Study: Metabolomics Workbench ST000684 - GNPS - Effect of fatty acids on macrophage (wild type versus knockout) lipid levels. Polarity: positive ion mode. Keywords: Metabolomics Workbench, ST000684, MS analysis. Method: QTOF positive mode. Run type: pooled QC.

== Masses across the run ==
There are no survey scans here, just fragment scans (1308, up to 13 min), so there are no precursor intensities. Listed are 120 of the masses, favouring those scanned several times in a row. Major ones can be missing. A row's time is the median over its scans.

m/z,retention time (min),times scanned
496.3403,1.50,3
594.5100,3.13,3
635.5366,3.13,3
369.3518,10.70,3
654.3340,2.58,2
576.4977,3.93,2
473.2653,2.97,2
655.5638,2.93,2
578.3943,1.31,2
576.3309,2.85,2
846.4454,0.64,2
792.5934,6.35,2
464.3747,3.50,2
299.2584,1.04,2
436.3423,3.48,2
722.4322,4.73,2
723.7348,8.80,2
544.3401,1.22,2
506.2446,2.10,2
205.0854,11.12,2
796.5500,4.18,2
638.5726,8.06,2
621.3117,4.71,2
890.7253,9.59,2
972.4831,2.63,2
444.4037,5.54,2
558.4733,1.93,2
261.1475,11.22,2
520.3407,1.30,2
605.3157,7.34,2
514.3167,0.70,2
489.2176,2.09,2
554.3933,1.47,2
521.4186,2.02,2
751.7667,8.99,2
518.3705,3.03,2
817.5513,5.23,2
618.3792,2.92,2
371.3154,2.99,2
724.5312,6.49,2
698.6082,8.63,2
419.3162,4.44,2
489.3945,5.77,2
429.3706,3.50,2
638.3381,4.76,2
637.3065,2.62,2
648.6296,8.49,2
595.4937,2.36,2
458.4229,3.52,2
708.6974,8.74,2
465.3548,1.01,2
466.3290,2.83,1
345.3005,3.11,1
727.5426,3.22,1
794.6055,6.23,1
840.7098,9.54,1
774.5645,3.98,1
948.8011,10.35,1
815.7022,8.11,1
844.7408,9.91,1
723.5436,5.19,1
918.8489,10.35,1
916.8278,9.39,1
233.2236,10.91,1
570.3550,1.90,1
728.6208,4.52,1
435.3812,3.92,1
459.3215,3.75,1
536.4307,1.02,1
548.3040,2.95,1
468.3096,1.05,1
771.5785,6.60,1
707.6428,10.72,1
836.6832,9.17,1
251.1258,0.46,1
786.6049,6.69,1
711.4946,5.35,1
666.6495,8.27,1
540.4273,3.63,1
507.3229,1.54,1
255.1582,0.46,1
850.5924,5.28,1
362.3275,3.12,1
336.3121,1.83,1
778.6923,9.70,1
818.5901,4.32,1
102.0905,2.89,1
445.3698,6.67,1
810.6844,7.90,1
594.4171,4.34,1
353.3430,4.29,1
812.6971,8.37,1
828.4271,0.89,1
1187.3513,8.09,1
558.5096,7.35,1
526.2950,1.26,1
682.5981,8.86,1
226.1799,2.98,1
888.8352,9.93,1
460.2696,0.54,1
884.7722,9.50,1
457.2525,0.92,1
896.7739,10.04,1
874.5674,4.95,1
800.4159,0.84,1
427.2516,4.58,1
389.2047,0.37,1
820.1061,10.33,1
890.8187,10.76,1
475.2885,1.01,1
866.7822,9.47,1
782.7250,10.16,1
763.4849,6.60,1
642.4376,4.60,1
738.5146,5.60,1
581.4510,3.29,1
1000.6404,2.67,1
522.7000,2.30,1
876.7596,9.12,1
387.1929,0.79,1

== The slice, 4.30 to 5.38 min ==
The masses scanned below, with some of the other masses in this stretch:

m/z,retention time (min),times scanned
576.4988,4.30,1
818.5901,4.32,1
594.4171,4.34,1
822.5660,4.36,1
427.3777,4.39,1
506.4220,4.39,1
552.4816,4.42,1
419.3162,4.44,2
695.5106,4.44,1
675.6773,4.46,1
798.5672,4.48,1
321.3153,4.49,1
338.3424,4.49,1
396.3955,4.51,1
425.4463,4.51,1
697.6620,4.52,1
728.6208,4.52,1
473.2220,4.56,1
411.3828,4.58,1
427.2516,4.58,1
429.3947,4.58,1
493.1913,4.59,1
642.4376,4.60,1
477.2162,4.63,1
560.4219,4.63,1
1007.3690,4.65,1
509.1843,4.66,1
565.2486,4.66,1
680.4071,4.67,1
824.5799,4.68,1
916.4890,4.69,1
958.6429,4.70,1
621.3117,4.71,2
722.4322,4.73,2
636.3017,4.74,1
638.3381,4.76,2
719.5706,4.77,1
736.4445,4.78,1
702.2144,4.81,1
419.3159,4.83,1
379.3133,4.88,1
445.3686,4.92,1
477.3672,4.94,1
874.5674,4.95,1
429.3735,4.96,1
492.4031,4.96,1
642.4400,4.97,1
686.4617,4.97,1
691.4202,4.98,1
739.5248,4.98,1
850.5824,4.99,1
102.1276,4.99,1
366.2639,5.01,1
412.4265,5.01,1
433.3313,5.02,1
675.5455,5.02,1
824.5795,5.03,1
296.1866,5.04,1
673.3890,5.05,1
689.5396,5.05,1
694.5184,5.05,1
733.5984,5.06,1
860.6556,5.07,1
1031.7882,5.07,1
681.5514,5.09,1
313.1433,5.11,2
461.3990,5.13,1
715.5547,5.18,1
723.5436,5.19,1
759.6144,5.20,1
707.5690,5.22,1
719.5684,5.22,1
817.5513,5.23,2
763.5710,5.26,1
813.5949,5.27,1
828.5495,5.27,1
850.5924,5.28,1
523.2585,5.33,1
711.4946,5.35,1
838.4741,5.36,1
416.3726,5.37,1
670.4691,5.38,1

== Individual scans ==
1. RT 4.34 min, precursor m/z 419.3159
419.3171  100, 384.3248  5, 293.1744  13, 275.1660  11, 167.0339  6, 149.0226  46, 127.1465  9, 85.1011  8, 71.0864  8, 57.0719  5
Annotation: Ion C26H43O4+, likely [M+H]+ of C26H42O4; structure open. A better scan would help confirm this. Estimated probability 0.81.
Assigned peaks:
- 419.3171 C26H43O4+ (precursor)
- 293.1744 C17H25O4+ loss of C9H18
- 167.0339 C8H7O4+
- 149.0226 C8H5O3+
- 85.1011 C6H13+
- 71.0864 C5H11+

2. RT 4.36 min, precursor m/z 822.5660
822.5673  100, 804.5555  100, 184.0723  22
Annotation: Probably PC 38:6;O, C46H80NO9P, as [M+H]+. Estimated probability 0.83.
Assigned peaks:
- 822.5673 C46H81NO9P+ (precursor)
- 804.5555 C46H79NO8P+ loss of H2O
- 184.0723 C5H15NO4P+

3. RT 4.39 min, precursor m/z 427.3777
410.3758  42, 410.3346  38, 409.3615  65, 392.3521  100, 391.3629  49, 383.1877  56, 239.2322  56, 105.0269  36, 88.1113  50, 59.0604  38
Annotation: By mass alone: 88.1113 C5H14N+, 59.0604 C2H7N2+.

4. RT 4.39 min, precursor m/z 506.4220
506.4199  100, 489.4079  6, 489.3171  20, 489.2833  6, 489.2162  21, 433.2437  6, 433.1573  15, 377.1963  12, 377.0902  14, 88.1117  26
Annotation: By mass alone: 88.1117 C5H14N+.

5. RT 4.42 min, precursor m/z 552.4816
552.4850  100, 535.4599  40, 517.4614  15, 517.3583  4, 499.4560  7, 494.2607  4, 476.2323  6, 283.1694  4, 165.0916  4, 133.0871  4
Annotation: Ion formula probably C30H66NO7+.

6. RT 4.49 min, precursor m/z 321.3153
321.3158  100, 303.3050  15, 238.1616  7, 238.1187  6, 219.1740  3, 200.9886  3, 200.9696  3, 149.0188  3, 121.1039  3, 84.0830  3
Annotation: Composition C22H41O+; not identified further.

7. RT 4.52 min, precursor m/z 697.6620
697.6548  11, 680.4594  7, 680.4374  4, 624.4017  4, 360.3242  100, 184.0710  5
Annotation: Probably FA 22:1 amide, C22H43NO, as [2M+Na]+. Another ion of the same compound would help confirm this. Estimated probability 0.81.

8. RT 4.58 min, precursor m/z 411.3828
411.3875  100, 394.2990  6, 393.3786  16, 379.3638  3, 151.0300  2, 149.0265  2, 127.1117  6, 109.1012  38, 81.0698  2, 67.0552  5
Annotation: By mass alone: 109.1012 C8H13+, 81.0698 C6H9+.

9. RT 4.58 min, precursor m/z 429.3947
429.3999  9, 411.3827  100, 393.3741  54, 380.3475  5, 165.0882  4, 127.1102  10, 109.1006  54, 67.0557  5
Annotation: Neutral losses: H2O to 411.3827. Ranked ion formulas (unconfirmed): C26H53O4+ 0.93. The first would be C26H52O4 as [M+H]+. Under C26H53O4+: fragment formulas: 411.3827 C26H51O3+, 393.3741 C26H49O2+, 109.1006 C8H13+.

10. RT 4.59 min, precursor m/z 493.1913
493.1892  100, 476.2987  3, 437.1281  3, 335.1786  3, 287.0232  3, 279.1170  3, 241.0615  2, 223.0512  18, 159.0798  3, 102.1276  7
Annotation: Neutral losses: C4H8 to 437.1281. By mass alone: 102.1276 C6H16N+.

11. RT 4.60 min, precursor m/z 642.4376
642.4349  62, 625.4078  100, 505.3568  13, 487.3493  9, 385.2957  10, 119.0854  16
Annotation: Neutral losses: NH3 to 625.4078. Ranked ion formulas (unconfirmed): C38H60NO7+ 0.69. The first would be C38H56O7 as [M+NH4]+. Under C38H60NO7+: assigned product ions: 625.4078 C38H57O7+, 385.2957 C22H41O5+, 119.0854 C9H11+.

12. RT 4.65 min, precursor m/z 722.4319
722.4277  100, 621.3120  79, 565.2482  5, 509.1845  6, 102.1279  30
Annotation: By mass alone: 102.1279 C6H16N+. Ranked ion formulas (unconfirmed): C35H64NO14+ 0.40.

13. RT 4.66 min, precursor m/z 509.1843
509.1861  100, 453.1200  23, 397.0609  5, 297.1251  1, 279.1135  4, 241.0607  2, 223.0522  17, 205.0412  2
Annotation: Likely metal adduct ion. Estimated probability 0.66.

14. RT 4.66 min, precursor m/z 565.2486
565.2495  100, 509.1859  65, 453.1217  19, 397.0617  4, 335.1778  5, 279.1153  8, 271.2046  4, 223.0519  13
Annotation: Ion formula probably C29H43O7P2+. Estimated probability 0.58.
Assigned peaks:
- 565.2495 C29H43O7P2+ (precursor)
- 509.1859 C25H35O7P2+ loss of C4H8
- 453.1217 C21H27O7P2+ loss of C8H16
- 397.0617 C17H19O7P2+ loss of C12H24
- 271.2046 C19H27O+
- 223.0519 C11H12O3P+

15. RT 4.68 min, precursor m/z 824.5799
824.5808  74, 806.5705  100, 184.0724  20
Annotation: Ion formula probably C46H83NO9P+. Estimated probability 0.59.
Assigned peaks:
- 824.5808 C46H83NO9P+ (precursor)
- 806.5705 C46H81NO8P+ loss of H2O
- 184.0724 C5H15NO4P+

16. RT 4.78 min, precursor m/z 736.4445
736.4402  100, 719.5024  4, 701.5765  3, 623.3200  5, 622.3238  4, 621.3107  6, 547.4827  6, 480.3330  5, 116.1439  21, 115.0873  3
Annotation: By mass alone: 116.1439 C7H18N+, 115.0873 C5H11N2O+.

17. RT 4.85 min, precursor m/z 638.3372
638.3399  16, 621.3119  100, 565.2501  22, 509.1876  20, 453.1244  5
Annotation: Ion formula probably C33H54NO7P2+. Estimated probability 0.59.
Candidates for C33H50O7P2 [M+NH4]+, with the chance of each:
- CC(C)(C)c1ccc(OP2OCC3(CO2)COP(=O)(Oc2ccc(C(C)(C)C)cc2C(C)(C)C)OC3)c(C(C)(C)C)c1 (0.39)
- something else (0.61)
Assigned peaks:
- 638.3399 C33H54NO7P2+ (precursor)
- 621.3119 C33H51O7P2+ loss of NH3
- 565.2501 C29H43O7P2+ loss of C4H11N
- 453.1244 C21H27O7P2+ loss of C12H27N

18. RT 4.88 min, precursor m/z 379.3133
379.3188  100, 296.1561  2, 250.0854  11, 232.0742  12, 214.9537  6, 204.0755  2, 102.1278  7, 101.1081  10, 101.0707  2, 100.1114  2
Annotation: By mass alone: 102.1278 C6H16N+, 101.1081 C5H13N2+, 101.0707 C4H9N2O+, 100.1114 C6H14N+.

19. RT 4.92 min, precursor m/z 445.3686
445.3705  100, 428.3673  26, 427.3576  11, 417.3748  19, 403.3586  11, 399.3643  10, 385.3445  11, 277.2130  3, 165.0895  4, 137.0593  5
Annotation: Neutral losses: H2O to 427.3576, C2H4O2 to 385.3445.

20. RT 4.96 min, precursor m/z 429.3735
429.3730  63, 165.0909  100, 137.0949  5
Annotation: Ion formula probably C29H49O2+. The call may need more than this one scan. Estimated probability 0.60.
Candidates for C29H48O2 [M+H]+, with the chance of each:
- CCC(CCC(C)C1CCC2C3C(=O)C=C4CC(O)CCC4(C)C3CCC12C)C(C)C (0.19)
- Stigmastane-3,6-dione, CCC(CCC(C)C1CCC2C3CC(=O)C4CC(=O)CCC4(C)C3CCC12C)C(C)C (0.03)
- CCC(CCC(C)C1CCC2C3C(C=O)=C4CC(O)CCC4(C)C3CCC12C)C(C)C (0.03)
- something else (0.75)
Assigned peaks:
- 429.3730 C29H49O2+ (precursor)
- 165.0909 C10H13O2+
- 137.0949 C9H13O+

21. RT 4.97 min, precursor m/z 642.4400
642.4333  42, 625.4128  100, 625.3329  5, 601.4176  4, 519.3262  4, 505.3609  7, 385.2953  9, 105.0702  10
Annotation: Neutral losses: NH3 to 625.4128. By mass alone: 105.0702 C8H9+.

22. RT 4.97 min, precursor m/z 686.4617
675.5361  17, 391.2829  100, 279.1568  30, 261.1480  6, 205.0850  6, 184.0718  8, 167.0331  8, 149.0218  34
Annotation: Ion formula probably C40H64NO8+. Another ion of the same compound would help confirm this. Estimated probability 0.68.
Assigned peaks:
- 391.2829 C24H39O4+
- 279.1568 C16H23O4+
- 261.1480 C16H21O3+
- 205.0850 C12H13O3+
- 167.0331 C8H7O4+

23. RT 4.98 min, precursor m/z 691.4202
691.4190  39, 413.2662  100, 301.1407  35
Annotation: Ion formula probably C40H60NaO8+. A better scan would help confirm this. Estimated probability 0.73.
Assigned peaks:
- 691.4190 C40H60NaO8+ (precursor)
- 301.1407 C16H22NaO4+

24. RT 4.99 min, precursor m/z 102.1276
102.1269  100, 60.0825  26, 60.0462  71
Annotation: Ion formula probably C6H16N+.

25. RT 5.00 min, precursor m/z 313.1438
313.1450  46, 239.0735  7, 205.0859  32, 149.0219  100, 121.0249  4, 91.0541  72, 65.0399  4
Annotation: [M+H]+ of C19H20O4; probably Benzyl butyl phthalate, CCCCOC(=O)c1ccccc1C(=O)OCc1ccccc1 or a near isomer. Estimated probability 0.81. Likely class: Benzene and substituted derivatives.
Candidates for C19H20O4 [M+H]+, with the chance of each:
- Benzyl butyl phthalate, CCCCOC(=O)c1ccccc1C(=O)OCc1ccccc1 (0.45)
- something else (0.55)
Assigned peaks:
- 313.1450 C19H21O4+ (precursor)
- 205.0859 C12H13O3+ loss of C7H8O
- 149.0219 C8H5O3+ loss of C11H16O
- 91.0541 C7H7+

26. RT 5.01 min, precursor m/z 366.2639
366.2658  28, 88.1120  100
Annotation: Ion formula probably C21H36NO4+. A better scan would help confirm this. Estimated probability 0.83.
Assigned peaks:
- 366.2658 C21H36NO4+ (precursor)
- 88.1120 C5H14N+

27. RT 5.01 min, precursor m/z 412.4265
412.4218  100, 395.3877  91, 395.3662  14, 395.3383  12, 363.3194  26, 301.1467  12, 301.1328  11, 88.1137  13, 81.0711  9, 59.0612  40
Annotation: By mass alone: 59.0612 C2H7N2+.

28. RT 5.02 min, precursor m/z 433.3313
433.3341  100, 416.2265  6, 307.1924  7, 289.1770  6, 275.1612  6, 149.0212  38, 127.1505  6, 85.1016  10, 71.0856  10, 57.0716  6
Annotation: By mass alone: 85.1016 C6H13+, 71.0856 C5H11+.

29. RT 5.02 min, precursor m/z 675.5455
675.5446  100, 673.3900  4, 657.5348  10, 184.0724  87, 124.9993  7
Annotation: Level 3: SM 32:1;O2 | C37H75N2O6P | [M+H]+.
Assigned peaks:
- 675.5446 C37H76N2O6P+ (precursor)
- 657.5348 C37H74N2O5P+ loss of H2O
- 184.0724 C5H15NO4P+
- 124.9993 C2H6O4P+

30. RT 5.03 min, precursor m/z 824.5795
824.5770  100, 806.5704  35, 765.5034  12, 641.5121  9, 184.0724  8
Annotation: A weak lead: PC 38:5;O, C46H82NO9P, [M+H]+. Estimated probability 0.59.
Assigned peaks:
- 824.5770 C46H83NO9P+ (precursor)
- 806.5704 C46H81NO8P+ loss of H2O
- 765.5034 C43H74O9P+ loss of C3H9N
- 184.0724 C5H15NO4P+

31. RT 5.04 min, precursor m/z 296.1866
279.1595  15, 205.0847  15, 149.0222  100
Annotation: [M+NH4]+ of C16H22O4; probably Dibutyl phthalate, CCCCOC(=O)c1ccccc1C(=O)OCCCC or a near isomer. Estimated probability 0.90.
Candidates for C16H22O4 [M+NH4]+, with the chance of each:
- Dibutyl phthalate, CCCCOC(=O)c1ccccc1C(=O)OCCCC (0.45)
- Diisobutyl phthalate, CC(C)COC(=O)c1ccccc1C(=O)OCC(C)C (0.03)
- something else (0.52)
Assigned peaks:
- 279.1595 C16H23O4+ loss of NH3
- 149.0222 C8H5O3+

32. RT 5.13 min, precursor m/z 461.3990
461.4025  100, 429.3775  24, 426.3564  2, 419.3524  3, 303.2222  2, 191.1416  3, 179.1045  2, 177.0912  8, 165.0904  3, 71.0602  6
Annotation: Neutral losses: C3H6 to 419.3524. By mass alone: 71.0602 C3H7N2+.

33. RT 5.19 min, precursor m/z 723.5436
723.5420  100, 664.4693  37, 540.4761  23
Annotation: A weak lead: SM 34:2;O2, C39H77N2O6P, [M+Na]+. Estimated probability 0.55.
Assigned peaks:
- 723.5420 C39H77N2NaO6P+ (precursor)
- 664.4693 C36H68NNaO6P+ loss of C3H9N

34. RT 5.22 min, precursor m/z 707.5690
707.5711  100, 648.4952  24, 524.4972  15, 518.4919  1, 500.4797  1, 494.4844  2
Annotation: Neutral losses: C3H9N to 648.4952. Ranked ion formulas (unconfirmed): C38H80N2O7P+ 0.12.

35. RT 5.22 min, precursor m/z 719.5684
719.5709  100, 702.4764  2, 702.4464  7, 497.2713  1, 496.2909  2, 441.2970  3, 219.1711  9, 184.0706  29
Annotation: Composition C39H80N2O7P+; not identified further. A better scan would help confirm this.

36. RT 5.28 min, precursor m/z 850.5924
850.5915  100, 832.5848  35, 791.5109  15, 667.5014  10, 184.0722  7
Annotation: Probably PC 40:6;O, C48H84NO9P, as [M+H]+. Estimated probability 0.82.
Assigned peaks:
- 850.5915 C48H85NO9P+ (precursor)
- 832.5848 C48H83NO8P+ loss of H2O
- 667.5014 C39H72O6P+ loss of C9H13NO3
- 184.0722 C5H15NO4P+

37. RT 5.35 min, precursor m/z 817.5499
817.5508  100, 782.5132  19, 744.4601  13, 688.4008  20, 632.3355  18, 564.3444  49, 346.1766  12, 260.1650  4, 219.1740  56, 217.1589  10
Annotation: Ion C48H73N4O7+, likely [M+NH4]+ of C48H69N3O7; structure open. Estimated probability 0.74. Likely class: Benzene and substituted derivatives.
Candidates for C48H69N3O7 [M+NH4]+, with the chance of each:
- CC(C)(C)c1cc(Cn2c(=O)n(Cc3cc(C(C)(C)C)c(O)c(C(C)(C)C)c3)c(=O)n(C(O)c3cc(C(C)(C)C)c(O)c(C(C)(C)C)c3)c2=O)cc(C(C)(C)C)c1O (in silico) (0.12)
- CC(C)(C)c1cc(Cn2c(=O)n(Cc3cc(C(C)(C)C)c(O)c(C(C)(C)C)c3)c(=O)n(Cc3cc(C(C)(C)C)c(O)c(C(C)(C)CO)c3)c2=O)cc(C(C)(C)C)c1O (in silico) (0.04)
- something else (0.84)
Assigned peaks:
- 817.5508 C48H73N4O7+ (precursor)
- 782.5132 C48H68N3O6+ loss of H2O + NH3
- 744.4601 C44H62N3O7+ loss of C4H11N
- 632.3355 C36H46N3O7+ loss of C12H27N
- 564.3444 C33H46N3O5+
- 260.1650 C16H22NO2+
- 219.1740 C15H23O+
- 217.1589 C15H21O+

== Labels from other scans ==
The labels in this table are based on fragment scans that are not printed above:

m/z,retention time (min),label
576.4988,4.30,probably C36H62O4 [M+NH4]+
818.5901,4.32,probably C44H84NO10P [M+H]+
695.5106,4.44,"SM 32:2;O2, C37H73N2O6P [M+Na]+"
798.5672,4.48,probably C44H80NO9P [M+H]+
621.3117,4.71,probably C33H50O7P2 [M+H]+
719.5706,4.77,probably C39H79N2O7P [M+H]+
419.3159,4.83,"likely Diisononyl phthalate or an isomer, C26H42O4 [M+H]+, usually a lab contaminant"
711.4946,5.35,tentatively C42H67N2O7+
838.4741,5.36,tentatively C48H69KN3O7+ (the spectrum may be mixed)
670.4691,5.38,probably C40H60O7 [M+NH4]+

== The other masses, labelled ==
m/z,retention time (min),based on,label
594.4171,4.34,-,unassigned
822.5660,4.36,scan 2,"likely PC 38:6;O, C46H80NO9P [M+H]+"
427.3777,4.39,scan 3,unassigned
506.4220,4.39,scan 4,unassigned
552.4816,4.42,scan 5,tentatively C30H66NO7+
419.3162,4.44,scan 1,probably C26H42O4 [M+H]+
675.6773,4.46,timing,"probably [2M+H]+ of the molecule that gives 697.6620 (likely FA 22:1 amide), usually a lab contaminant"
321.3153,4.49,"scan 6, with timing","probably [M+H-NH3]+ of the molecule that gives 697.6620 (likely FA 22:1 amide), usually a lab contaminant"
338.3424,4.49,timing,"probably [M+H]+ of the molecule that gives 697.6620 (likely FA 22:1 amide), usually a lab contaminant"
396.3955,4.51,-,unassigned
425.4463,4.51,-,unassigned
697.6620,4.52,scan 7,"likely FA 22:1 amide, C22H43NO [2M+Na]+, usually a lab contaminant"
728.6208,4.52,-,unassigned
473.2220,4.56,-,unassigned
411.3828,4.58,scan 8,unassigned
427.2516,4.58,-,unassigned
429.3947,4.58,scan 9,unassigned
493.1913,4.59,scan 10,unassigned
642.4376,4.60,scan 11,unassigned
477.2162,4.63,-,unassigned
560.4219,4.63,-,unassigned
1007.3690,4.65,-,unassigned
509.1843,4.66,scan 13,probably a metal adduct ion
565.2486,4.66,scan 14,tentatively C29H43O7P2+
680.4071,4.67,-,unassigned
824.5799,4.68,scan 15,tentatively C46H83NO9P+
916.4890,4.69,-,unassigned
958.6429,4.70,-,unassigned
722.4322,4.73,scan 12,unassigned
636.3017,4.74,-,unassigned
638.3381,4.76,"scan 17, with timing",probably [M+NH4]+ of the molecule that gives 621.3117 (C33H50O7P2)
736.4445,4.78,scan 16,unassigned
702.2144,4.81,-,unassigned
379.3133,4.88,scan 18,unassigned
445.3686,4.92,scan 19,unassigned
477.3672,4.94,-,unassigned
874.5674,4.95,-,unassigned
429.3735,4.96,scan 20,tentatively C29H49O2+
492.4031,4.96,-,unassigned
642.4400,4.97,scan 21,unassigned
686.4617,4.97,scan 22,tentatively C40H64NO8+
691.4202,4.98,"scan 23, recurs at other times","tentatively C40H60NaO8+ (perhaps background, or a peak's tail)"
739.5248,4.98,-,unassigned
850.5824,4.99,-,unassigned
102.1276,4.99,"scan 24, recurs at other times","tentatively C6H16N+ (perhaps background, or a peak's tail)"
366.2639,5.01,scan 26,tentatively C21H36NO4+
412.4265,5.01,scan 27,unassigned
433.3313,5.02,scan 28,unassigned
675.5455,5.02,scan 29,"SM 32:1;O2, C37H75N2O6P [M+H]+"
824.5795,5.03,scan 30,"tentatively PC 38:5;O, C46H82NO9P [M+H]+"
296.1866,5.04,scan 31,"likely Dibutyl phthalate or an isomer, C16H22O4 [M+NH4]+, usually a lab contaminant"
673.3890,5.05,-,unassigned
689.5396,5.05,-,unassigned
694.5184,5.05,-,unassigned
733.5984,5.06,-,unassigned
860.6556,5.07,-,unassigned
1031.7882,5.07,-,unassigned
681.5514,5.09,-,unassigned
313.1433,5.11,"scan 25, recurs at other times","likely Benzyl butyl phthalate or an isomer, C19H20O4 [M+H]+, usually a lab contaminant (perhaps background, or a peak's tail)"
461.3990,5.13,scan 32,unassigned
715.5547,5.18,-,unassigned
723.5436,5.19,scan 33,"tentatively SM 34:2;O2, C39H77N2O6P [M+Na]+"
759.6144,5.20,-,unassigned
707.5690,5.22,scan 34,unassigned
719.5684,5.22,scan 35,probably C39H80N2O7P+
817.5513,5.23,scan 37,probably C48H69N3O7 [M+NH4]+
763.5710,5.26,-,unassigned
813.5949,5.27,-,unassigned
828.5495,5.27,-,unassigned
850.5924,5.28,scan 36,"likely PC 40:6;O, C48H84NO9P [M+H]+"
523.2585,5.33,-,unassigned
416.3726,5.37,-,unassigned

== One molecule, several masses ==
- At 4.52 min, 4 masses probably come from one molecule, likely FA 22:1 amide (C22H43NO), usually a lab contaminant: 697.6620 [2M+Na]+, 338.3424 [M+H]+, 675.6773 [2M+H]+ and 321.3153 [M+H-NH3]+.
- At 4.71 min, 2 masses probably come from one molecule, C33H50O7P2: 621.3117 [M+H]+ and 638.3381 [M+NH4]+.